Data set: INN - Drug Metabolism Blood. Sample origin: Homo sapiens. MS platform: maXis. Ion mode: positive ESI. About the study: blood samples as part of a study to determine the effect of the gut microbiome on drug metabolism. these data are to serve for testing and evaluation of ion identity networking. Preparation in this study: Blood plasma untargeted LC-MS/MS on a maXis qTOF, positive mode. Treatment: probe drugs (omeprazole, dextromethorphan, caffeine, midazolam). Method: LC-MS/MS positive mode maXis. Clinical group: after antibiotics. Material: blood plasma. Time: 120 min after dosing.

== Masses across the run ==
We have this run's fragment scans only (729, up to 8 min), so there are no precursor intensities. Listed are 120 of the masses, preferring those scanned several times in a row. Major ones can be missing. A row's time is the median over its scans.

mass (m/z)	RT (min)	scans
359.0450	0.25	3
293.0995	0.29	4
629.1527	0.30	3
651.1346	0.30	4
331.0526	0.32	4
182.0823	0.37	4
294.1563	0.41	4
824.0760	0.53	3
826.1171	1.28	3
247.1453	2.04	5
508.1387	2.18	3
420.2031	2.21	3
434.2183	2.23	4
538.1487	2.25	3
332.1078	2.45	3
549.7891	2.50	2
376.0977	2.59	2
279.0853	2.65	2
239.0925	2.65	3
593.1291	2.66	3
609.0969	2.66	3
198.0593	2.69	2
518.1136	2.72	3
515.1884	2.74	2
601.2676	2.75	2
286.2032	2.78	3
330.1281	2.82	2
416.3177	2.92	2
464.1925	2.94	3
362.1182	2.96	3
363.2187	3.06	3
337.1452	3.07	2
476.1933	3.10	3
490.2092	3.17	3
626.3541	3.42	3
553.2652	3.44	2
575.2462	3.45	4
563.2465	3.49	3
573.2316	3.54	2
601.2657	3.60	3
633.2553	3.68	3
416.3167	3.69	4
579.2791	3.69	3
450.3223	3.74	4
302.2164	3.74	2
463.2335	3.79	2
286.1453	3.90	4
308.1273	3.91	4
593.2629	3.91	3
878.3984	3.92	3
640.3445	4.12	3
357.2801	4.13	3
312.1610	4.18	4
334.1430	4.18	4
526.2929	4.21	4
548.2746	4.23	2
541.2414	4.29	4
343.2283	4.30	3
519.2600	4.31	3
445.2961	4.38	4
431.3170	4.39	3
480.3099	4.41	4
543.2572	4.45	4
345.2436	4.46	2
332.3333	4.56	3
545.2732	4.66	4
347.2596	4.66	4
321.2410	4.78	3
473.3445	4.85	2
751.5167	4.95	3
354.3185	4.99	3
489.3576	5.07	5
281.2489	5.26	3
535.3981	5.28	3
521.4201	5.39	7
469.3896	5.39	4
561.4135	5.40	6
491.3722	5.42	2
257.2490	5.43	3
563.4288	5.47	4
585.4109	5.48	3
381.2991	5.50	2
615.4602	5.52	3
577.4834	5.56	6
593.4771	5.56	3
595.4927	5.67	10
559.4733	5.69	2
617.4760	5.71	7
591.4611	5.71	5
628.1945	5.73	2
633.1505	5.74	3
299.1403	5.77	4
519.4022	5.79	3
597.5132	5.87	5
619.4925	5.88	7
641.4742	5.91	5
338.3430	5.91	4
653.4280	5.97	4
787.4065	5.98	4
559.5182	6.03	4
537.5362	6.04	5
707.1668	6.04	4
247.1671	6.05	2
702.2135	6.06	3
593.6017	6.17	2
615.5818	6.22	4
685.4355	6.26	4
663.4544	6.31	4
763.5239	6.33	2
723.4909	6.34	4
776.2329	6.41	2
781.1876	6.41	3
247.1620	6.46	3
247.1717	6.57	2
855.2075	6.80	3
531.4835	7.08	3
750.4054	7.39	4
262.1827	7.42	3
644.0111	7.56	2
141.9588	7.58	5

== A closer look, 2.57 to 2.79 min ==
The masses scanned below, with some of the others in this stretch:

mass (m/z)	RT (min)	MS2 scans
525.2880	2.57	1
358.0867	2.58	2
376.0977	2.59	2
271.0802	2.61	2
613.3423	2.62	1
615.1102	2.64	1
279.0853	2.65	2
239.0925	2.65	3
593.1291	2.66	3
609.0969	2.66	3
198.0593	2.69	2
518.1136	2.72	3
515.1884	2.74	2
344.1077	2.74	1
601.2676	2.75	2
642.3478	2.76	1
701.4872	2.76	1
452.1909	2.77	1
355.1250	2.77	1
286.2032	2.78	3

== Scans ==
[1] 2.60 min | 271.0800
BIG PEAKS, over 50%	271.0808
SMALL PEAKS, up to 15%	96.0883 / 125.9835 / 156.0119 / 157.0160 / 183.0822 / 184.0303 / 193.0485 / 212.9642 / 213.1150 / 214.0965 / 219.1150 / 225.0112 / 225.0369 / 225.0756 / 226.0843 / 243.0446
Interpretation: Mass differences fit CH2O2 to 225.0756, C2H6O to 225.0369.

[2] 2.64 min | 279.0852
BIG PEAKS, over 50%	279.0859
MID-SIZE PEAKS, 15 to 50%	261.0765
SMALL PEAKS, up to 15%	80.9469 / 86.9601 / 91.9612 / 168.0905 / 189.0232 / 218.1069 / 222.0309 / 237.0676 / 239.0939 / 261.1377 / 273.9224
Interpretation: Ion formula probably C12H16NaO6+. A better scan would help confirm this.

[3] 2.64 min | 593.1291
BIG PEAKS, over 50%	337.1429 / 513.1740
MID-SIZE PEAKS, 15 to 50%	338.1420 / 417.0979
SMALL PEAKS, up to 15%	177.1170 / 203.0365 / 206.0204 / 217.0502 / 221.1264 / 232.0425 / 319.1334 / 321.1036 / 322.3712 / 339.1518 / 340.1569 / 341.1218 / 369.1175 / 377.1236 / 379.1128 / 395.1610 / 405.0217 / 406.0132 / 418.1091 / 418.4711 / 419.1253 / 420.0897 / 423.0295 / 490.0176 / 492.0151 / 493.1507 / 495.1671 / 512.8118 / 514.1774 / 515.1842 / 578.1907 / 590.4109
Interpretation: Mass differences fit SO3 to 513.1740, C6H8O6 to 417.0979. Ion formula probably C25H30NaO13S+. (p = 0.75)

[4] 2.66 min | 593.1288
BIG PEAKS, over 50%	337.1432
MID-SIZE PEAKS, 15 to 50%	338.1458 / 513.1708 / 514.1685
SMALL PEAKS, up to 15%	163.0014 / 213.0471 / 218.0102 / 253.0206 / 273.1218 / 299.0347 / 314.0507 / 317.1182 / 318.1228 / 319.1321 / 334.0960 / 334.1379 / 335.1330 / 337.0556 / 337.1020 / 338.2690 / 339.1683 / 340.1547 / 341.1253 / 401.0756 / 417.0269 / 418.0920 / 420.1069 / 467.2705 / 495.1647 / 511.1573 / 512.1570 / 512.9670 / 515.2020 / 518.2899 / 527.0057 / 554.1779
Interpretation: Mass differences fit SO3 to 513.1708. Ion formula probably C25H30NaO13S+. A better scan would help confirm this. (p = 0.73)

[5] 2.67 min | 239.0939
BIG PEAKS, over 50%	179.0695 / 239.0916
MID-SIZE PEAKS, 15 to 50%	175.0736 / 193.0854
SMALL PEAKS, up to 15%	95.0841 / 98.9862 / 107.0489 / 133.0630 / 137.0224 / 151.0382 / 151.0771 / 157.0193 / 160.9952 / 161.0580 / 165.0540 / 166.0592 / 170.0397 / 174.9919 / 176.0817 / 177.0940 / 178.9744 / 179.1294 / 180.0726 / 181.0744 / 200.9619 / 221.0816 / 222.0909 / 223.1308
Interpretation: C12H15O5+; most likely C12H14O5 as [M+H]+. No structure assigned. A better scan would help confirm this. (p = 0.91).
Possible structures for C12H14O5 [M+H]+ (probability): 0.32 3-carboxy-4-methyl-5-propylene-2-furanpropanoic acid, CC=Cc1oc(CCC(=O)O)c(C(=O)O)c1C | 0.13 3,4-dimethyl-5-carboxyethyl-2-furanacrylic acid, Cc1c(C=CC(=O)O)oc(CCC(=O)O)c1C | 0.03 CC1=CC(=O)C(CC(=O)O)(CC(=O)O)C(C)=C1 | 0.03 CC1=CC=C(C)C(CC(=O)O)(CC(=O)O)C1=O | 0.49 not listed

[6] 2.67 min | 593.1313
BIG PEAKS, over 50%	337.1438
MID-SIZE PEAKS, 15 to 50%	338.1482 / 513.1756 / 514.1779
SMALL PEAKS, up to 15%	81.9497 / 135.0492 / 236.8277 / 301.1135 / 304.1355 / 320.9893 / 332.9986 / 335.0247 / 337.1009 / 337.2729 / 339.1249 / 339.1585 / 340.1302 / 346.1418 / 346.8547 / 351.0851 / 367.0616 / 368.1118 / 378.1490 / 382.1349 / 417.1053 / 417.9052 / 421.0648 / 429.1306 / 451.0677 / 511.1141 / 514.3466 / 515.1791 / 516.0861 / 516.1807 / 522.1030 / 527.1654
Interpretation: Mass differences fit SO3 to 513.1756. Ion formula probably C25H30NaO13S+. (p = 0.75)

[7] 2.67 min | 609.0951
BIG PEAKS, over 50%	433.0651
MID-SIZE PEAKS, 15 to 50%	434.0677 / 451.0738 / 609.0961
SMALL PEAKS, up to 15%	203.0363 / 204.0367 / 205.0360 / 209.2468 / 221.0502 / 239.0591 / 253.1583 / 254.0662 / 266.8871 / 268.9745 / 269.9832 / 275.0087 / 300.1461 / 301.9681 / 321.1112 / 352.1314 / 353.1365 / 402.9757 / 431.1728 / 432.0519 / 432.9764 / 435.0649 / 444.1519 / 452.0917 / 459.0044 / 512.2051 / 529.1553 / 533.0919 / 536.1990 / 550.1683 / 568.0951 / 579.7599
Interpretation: Mass differences fit C6H8O6 to 433.0651. Candidate ion formulas, none certain: C26H25O15S+ 0.28.

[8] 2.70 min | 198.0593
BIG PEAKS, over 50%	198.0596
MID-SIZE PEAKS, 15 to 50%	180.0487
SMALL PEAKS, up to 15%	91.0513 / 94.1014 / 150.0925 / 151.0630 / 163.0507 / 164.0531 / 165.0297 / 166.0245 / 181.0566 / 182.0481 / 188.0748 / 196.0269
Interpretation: Mass differences fit H2O to 180.0487. C9H12NO2S+; most likely C9H11NO2S as [M+H]+. No structure assigned. (p = 0.82)

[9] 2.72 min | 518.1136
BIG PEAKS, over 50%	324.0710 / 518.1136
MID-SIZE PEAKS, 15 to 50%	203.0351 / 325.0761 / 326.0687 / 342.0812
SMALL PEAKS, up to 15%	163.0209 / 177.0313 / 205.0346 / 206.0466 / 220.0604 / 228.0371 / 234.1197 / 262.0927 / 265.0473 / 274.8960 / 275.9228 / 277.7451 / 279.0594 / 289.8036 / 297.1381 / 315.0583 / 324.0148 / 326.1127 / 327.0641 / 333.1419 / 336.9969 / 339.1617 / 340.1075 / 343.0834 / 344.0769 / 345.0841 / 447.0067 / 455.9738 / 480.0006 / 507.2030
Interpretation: Mass differences fit C6H8O6 to 342.0812. [M+H]+ of C24H21ClFN3O7; a weak lead is 1-hydroxymidazolam beta-glucuronide, O=C(O)C1OC(OCc2ncc3n2-c2ccc(Cl)cc2C(c2ccccc2F)=NC3)C(O)C(O)C1O or something close to it. (p = 0.62) Class: Benzodiazepines.

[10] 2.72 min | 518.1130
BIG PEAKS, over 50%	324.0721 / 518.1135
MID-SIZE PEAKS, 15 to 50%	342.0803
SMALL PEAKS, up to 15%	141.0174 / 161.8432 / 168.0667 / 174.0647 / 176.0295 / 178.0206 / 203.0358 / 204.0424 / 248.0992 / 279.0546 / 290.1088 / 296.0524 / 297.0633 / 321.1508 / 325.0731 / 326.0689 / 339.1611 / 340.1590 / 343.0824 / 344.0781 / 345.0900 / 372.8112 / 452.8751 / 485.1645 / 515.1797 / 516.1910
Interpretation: Mass differences fit C6H8O6 to 342.0803. [M+H]+ of C24H21ClFN3O7; a weak lead is 1-hydroxymidazolam beta-glucuronide, O=C(O)C1OC(OCc2ncc3n2-c2ccc(Cl)cc2C(c2ccccc2F)=NC3)C(O)C(O)C1O or something close to it. (p = 0.64) Class: Benzodiazepines.

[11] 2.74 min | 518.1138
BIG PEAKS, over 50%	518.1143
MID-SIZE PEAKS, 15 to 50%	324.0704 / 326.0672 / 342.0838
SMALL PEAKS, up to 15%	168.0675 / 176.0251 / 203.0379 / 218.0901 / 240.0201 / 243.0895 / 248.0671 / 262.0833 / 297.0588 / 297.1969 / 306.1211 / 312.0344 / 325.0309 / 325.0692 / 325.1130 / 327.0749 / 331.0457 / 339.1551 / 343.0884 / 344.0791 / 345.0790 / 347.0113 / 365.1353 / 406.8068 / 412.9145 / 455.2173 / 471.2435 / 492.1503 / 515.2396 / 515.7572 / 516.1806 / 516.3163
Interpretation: Mass differences fit C6H8O6 to 342.0838. [M+H]+ of C24H21ClFN3O7; a weak lead is 1-hydroxymidazolam beta-glucuronide, O=C(O)C1OC(OCc2ncc3n2-c2ccc(Cl)cc2C(c2ccccc2F)=NC3)C(O)C(O)C1O or something close to it. (p = 0.63) Class: Benzodiazepines.

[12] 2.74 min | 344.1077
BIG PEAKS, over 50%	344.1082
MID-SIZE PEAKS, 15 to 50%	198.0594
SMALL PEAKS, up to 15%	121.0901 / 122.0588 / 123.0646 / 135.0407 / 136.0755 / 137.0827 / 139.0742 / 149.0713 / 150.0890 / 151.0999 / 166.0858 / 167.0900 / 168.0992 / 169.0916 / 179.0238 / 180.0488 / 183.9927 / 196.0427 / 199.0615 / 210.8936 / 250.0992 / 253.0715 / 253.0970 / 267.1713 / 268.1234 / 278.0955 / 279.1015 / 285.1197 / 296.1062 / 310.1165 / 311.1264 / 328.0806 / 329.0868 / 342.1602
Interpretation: Mass differences fit CH4S to 296.1062. Candidate ion formulas, none certain: C15H17F3N3OS+ 0.63. Top candidate: [M+H]+ of C15H16F3N3OS. If C15H17F3N3OS+: fragment formulas: 168.0992 C7H13F3N+, 149.0713 C8H9N2O+, 136.0755 C8H10NO+.

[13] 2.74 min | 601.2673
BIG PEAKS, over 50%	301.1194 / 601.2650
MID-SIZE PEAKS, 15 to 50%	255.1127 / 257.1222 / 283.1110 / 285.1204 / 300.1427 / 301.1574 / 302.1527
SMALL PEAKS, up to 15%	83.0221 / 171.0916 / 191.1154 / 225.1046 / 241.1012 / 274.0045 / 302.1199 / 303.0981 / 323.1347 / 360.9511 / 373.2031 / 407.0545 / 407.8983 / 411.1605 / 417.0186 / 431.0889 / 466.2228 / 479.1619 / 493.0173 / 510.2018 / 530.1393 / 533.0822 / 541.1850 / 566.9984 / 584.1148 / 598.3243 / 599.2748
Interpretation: Fragment formulas: 323.1347 C14H19N4O5+, 301.1194 C16H17N2O4+, 300.1427 C14H22NO6+, 285.1204 C11H17N4O5+, 255.1127 C15H15N2O2+, 241.1012 C19H13+. Ion formula probably C33H37N4O7+. (p = 0.55) Class: Tetrapyrroles and derivatives.

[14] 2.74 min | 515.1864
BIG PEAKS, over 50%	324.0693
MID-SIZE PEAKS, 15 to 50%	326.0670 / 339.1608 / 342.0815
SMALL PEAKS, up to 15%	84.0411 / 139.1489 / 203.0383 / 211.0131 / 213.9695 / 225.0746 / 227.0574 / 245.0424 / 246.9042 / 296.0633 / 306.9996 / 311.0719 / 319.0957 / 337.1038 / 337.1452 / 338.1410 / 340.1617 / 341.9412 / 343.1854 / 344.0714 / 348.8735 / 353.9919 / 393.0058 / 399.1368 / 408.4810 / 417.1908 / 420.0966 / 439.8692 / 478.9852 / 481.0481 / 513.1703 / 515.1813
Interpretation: Low-mass fragments fit 139.1489 C10H19+. Candidate ion formulas, none certain: C26H31N2O7S+ 0.11.

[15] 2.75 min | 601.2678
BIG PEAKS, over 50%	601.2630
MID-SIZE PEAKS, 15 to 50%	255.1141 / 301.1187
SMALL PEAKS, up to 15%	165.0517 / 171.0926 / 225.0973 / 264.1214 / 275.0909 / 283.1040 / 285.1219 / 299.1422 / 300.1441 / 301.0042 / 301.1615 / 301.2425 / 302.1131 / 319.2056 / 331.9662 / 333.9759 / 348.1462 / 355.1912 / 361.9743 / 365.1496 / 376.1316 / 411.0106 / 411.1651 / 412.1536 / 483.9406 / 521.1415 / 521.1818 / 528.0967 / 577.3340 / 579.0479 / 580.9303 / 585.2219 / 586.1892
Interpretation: Ion formula probably C33H37N4O7+. A better scan would help confirm this. (p = 0.72)

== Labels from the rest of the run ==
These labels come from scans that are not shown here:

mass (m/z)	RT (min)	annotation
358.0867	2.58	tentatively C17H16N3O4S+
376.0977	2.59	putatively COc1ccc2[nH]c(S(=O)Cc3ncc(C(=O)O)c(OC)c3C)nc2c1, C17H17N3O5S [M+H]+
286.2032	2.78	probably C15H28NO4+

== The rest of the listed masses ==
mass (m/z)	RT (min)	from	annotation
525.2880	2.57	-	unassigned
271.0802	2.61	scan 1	unassigned
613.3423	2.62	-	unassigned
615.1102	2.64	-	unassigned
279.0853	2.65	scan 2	tentatively C12H16NaO6+
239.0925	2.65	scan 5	probably C12H14O5 [M+H]+
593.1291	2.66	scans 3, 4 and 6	tentatively C25H30NaO13S+
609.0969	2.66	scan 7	unassigned
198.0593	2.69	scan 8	probably C9H11NO2S [M+H]+
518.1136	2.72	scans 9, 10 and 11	tentatively 1-hydroxymidazolam beta-glucuronide or an isomer, C24H21ClFN3O7 [M+H]+
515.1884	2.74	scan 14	unassigned
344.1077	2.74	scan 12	unassigned
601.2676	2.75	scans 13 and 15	tentatively C33H37N4O7+
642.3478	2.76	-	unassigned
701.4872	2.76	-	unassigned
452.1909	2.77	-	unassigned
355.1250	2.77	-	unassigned